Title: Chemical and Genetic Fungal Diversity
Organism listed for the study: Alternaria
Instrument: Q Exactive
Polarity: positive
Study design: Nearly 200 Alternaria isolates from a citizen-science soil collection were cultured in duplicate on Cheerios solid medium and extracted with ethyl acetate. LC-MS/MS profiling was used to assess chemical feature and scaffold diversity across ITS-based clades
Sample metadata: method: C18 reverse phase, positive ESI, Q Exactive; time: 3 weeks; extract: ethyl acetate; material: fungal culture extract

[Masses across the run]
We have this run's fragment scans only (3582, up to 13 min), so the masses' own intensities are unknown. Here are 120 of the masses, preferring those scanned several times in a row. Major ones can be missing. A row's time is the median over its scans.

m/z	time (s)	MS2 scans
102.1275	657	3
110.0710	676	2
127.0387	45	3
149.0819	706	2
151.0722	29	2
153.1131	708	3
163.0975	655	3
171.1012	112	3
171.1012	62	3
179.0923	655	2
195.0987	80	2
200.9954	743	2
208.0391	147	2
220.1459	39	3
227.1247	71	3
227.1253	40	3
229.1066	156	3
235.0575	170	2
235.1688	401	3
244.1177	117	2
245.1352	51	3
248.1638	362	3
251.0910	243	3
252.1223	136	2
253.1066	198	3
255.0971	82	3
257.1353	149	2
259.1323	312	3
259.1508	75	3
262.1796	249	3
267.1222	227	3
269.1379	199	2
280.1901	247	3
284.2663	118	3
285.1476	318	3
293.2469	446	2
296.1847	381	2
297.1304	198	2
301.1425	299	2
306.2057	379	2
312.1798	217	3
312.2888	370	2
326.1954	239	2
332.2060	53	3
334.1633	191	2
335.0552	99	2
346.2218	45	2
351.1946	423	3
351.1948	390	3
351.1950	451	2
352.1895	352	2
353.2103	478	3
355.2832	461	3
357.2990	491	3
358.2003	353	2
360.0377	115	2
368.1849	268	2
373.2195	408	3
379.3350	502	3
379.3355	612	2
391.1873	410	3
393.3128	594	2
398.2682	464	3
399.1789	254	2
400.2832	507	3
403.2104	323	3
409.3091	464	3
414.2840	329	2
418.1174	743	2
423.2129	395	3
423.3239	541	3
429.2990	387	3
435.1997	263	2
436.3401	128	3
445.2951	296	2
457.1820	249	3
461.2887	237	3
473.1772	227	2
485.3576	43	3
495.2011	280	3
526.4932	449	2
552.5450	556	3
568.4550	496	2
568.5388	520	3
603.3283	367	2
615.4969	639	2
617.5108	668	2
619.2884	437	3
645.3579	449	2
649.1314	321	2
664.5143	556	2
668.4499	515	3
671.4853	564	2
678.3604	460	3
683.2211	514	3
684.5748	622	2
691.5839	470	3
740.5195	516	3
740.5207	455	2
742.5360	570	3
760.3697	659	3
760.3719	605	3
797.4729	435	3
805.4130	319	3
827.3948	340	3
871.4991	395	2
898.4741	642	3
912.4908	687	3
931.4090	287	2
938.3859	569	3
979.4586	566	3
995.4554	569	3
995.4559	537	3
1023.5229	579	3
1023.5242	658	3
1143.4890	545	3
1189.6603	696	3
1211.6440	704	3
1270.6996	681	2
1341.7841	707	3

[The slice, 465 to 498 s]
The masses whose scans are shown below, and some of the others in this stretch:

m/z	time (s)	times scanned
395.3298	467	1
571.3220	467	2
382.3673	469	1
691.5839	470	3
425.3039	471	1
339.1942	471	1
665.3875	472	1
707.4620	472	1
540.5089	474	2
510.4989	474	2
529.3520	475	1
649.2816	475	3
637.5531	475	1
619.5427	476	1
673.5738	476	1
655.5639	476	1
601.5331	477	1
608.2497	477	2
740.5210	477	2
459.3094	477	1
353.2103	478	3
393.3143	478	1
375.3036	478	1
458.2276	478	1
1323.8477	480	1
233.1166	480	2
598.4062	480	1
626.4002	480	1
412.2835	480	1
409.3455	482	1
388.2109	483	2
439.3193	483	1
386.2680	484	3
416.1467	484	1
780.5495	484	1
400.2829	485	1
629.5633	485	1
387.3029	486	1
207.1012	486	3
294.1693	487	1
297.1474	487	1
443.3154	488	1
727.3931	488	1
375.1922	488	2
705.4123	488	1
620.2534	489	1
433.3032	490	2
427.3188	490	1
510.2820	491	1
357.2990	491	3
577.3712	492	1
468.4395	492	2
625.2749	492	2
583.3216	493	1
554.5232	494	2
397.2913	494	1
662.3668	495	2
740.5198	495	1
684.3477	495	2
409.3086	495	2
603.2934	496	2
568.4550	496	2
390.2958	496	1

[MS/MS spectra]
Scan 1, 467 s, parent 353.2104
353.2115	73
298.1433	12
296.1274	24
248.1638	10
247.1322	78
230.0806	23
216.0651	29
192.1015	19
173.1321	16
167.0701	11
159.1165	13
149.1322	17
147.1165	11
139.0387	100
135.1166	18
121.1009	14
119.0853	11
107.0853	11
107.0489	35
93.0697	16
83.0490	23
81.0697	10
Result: Ion C23H29O3+, likely [M+H]+ of C23H28O3; structure open. Confidence 0.77.
Possible structures for C23H28O3 [M+H]+ (probability):
Citreoviripyrone A, COc1cc(=O)oc(C=CC=CC2C(C)C3(C)C=C(C)C=C(C)C23)c1C 12%
Citreomontanin, CC=C(C)C=C(C)C=C(C)C=CC=CC=Cc1oc(=O)cc(OC)c1C 4%
other 84%

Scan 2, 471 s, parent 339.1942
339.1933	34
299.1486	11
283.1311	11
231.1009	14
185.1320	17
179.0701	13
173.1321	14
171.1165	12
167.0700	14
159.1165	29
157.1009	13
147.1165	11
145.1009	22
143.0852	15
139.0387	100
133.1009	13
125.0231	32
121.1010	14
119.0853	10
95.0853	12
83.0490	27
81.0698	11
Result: Tentative composition C22H27O3+. Confidence 0.56.

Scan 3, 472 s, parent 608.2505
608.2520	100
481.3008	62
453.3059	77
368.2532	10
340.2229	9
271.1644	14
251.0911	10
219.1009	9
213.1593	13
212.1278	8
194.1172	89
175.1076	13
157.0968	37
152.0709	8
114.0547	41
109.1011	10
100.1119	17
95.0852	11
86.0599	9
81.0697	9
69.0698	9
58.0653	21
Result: Fragments with one fitting formula: 157.0968 C7H13N2O2+, 114.0547 C5H8NO2+, 100.1119 C6H14N+, 95.0852 C7H11+, 58.0653 C3H8N+.

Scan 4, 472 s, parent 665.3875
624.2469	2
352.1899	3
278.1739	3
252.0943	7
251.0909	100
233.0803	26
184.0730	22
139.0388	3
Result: Tentative composition C36H57O11+. Confidence 0.87.

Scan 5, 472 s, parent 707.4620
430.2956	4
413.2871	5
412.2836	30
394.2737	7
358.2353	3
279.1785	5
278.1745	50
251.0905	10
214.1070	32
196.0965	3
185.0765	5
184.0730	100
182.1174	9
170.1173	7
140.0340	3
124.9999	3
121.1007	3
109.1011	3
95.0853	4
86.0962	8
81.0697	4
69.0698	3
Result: Tentative formulas, best first: C42H63N2O7+, score 0.19. Fragments with one fitting formula: 170.1173 C9H16NO2+, 86.0962 C5H12N+.

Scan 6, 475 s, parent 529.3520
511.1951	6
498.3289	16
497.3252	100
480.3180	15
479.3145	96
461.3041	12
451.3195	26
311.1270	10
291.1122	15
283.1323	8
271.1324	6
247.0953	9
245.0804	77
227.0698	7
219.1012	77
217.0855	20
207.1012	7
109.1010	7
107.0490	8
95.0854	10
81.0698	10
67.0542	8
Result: Tentative composition C32H49O6+. Confidence 0.59.

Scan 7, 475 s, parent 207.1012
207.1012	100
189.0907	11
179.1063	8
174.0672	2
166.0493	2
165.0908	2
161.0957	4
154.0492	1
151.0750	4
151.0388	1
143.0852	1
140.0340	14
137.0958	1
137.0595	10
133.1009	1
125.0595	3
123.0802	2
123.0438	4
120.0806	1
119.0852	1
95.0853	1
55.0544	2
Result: Composition C12H15O3+; not identified further. Confidence 0.99.

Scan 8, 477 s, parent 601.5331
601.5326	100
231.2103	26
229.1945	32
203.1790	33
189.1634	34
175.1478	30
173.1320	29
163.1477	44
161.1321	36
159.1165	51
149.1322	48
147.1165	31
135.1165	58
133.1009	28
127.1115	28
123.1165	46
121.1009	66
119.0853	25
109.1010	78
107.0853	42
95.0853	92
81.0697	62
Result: The ion is best explained as C43H69O+.

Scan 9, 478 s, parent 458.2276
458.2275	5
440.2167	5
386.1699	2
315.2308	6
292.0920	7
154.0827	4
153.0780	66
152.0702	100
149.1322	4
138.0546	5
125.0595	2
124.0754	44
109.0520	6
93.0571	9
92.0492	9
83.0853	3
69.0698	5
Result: Ion C24H32N3O6+, likely [M+H]+ of C24H31N3O6; structure open. Confidence 0.82.

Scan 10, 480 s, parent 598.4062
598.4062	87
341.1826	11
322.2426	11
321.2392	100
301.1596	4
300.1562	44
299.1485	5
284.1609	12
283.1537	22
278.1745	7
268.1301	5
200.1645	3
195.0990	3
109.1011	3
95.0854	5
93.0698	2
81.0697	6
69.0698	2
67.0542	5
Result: Fragments with one fitting formula: 95.0854 C7H11+, 81.0697 C6H9+.

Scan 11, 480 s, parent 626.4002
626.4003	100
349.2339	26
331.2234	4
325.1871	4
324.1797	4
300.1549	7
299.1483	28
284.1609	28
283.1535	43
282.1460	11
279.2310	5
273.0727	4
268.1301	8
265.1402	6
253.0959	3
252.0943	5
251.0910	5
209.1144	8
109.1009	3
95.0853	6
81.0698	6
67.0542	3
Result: Fragments with one fitting formula: 109.1009 C8H13+, 95.0853 C7H11+, 81.0698 C6H9+, 67.0542 C5H7+.

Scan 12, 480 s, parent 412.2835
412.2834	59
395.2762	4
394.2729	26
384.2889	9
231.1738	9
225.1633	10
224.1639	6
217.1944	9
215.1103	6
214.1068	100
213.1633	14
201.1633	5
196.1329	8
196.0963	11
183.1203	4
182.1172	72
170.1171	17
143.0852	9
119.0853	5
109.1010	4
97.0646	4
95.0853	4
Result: Composition C26H38NO3+; not identified further. Confidence 0.99.

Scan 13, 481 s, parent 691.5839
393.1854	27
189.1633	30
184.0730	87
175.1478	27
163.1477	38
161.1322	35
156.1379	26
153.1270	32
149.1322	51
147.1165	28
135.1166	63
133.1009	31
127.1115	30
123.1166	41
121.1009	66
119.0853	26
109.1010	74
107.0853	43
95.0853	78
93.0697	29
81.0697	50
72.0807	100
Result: Fragments with one fitting formula: 135.1166 C10H15+, 121.1009 C9H13+, 109.1010 C8H13+, 95.0853 C7H11+, 72.0807 C4H10N+.

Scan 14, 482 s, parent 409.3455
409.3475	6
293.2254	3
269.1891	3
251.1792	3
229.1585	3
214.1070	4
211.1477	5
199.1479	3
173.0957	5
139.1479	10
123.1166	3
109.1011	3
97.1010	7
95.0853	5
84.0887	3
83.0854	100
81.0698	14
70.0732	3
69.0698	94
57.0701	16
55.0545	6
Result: Composition C29H45O+; not identified further. Confidence 0.92.

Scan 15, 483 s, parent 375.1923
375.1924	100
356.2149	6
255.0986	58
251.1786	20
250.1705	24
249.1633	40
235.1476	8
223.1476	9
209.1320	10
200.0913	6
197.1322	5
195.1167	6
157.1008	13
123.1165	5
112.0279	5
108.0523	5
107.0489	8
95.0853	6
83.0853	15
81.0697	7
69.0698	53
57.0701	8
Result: Tentative composition C23H28NaO3+. Another ion of the same compound would help confirm this. Confidence 0.87.

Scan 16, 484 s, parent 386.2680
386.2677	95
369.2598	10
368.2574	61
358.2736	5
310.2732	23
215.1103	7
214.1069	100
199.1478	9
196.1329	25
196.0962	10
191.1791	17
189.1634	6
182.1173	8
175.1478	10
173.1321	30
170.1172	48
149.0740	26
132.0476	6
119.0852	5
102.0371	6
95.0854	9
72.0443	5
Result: Ion C24H36NO3+, likely [M+H]+ of C24H35NO3; structure open. Confidence 0.90.

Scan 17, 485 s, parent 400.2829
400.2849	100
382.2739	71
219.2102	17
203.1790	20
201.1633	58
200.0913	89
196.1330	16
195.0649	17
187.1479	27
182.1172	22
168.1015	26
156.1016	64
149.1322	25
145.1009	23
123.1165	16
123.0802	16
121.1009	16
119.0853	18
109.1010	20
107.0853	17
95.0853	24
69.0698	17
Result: Ion C25H38NO3+, likely [M+H]+ of C25H37NO3; structure open. Confidence 0.91.

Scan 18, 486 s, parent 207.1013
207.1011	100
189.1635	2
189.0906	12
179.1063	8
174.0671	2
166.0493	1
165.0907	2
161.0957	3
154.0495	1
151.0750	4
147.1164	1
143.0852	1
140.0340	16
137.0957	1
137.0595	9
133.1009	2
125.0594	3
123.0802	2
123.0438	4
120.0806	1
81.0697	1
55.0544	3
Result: Composition C12H15O3+; not identified further. Confidence 0.99.

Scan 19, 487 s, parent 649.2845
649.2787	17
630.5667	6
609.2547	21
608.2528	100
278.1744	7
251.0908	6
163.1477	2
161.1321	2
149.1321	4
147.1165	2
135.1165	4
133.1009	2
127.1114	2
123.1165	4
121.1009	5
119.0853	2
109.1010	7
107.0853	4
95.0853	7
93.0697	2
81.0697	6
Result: Fragments with one fitting formula: 109.1010 C8H13+, 95.0853 C7H11+, 81.0697 C6H9+.

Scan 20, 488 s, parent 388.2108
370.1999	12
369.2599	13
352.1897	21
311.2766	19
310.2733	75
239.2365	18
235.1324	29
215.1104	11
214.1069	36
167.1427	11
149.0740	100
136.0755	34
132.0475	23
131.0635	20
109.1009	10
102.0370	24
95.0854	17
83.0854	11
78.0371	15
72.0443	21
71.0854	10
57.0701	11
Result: Ion C22H30NO5+, likely [M+H]+ of C22H29NO5; structure open. Much of the strong signal is not assigned to this ion.

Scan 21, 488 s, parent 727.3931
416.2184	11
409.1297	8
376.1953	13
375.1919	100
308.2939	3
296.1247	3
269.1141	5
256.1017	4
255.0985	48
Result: Tentative composition C46H56NaO6+. Another ion of the same compound would help confirm this. Confidence 0.85.

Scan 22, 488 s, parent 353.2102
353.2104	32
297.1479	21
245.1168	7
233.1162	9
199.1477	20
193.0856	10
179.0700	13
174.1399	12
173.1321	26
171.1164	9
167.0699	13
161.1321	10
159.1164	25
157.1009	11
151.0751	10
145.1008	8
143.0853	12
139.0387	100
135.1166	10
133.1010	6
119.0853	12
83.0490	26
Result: Ion C23H29O3+, likely [M+H]+ of C23H28O3; structure open. Confidence 0.77.
Possible structures for C23H28O3 [M+H]+ (probability):
Citreoviripyrone A, COc1cc(=O)oc(C=CC=CC2C(C)C3(C)C=C(C)C=C(C)C23)c1C 20%
Citreomontanin, CC=C(C)C=C(C)C=C(C)C=CC=CC=Cc1oc(=O)cc(OC)c1C 18%
other 62%

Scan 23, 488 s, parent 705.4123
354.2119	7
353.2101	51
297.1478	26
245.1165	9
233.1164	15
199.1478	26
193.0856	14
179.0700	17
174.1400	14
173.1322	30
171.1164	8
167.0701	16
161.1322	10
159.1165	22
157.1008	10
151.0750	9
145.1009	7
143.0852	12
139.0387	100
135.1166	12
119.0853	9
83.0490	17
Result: Tentative composition C46H57O6+. Another ion of the same compound would help confirm this. Confidence 0.80.

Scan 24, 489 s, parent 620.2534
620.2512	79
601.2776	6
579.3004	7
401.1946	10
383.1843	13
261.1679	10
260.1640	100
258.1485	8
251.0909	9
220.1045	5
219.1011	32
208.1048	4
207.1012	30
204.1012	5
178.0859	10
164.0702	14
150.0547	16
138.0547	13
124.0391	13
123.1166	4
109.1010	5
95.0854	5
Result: Fragments with one fitting formula: 138.0547 C7H8NO2+, 124.0391 C6H6NO2+, 109.1010 C8H13+, 95.0854 C7H11+.

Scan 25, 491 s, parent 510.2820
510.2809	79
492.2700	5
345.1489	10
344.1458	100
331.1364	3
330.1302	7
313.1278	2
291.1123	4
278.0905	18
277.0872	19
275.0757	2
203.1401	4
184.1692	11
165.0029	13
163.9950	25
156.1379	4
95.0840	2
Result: Tentative formulas, best first: C28H41NNaO6+, score 0.16.

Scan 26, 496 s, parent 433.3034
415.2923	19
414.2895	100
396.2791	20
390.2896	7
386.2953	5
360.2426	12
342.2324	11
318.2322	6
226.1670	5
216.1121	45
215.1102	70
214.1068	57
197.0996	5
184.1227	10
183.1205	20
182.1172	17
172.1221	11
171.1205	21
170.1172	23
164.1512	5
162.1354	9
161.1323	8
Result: Fragments with one fitting formula: 170.1172 C9H16NO2+, 161.1323 C12H17+.

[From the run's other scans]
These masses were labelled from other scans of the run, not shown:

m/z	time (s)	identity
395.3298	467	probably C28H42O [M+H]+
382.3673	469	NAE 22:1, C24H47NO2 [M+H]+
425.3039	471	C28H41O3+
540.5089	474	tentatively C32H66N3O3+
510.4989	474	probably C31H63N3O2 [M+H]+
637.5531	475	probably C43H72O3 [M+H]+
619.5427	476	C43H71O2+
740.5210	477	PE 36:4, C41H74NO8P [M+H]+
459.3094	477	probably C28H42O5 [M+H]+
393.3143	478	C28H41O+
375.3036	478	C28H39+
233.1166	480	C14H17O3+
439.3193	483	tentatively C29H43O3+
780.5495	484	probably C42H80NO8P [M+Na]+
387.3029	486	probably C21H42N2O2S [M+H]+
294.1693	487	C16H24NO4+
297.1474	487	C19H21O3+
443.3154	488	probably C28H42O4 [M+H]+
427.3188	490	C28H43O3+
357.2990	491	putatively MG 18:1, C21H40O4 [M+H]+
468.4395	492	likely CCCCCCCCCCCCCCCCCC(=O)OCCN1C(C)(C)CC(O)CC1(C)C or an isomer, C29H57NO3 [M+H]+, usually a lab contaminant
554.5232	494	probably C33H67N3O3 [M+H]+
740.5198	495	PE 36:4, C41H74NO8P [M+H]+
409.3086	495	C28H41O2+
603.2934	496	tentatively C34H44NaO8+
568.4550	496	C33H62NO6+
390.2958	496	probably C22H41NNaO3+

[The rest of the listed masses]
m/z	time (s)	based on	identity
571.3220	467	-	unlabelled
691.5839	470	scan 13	unlabelled
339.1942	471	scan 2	tentatively C22H27O3+
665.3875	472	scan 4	tentatively C36H57O11+
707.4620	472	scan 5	unlabelled
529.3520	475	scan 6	tentatively C32H49O6+
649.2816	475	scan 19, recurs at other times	unlabelled (perhaps background, or a peak's tail)
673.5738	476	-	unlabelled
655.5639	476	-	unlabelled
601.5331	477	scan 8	C43H69O+
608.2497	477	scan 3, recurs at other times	unlabelled (perhaps background, or a peak's tail)
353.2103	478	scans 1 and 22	probably C23H28O3 [M+H]+
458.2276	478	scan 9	probably C24H31N3O6 [M+H]+
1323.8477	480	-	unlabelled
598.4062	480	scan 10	unlabelled
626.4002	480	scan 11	unlabelled
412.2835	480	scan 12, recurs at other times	C26H38NO3+ (perhaps background, or a peak's tail)
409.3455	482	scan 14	C29H45O+
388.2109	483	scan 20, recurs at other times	probably C22H29NO5 [M+H]+ (the spectrum may be mixed) (perhaps background, or a peak's tail)
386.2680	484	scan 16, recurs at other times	probably C24H35NO3 [M+H]+ (perhaps background, or a peak's tail)
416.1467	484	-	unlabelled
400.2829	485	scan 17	probably C25H37NO3 [M+H]+
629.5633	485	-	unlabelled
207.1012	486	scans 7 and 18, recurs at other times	C12H15O3+ (perhaps background, or a peak's tail)
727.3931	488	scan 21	tentatively C46H56NaO6+
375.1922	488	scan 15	tentatively C23H28NaO3+
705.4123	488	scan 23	tentatively C46H57O6+
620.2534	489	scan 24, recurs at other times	unlabelled (perhaps background, or a peak's tail)
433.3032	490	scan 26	unlabelled
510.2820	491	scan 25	unlabelled
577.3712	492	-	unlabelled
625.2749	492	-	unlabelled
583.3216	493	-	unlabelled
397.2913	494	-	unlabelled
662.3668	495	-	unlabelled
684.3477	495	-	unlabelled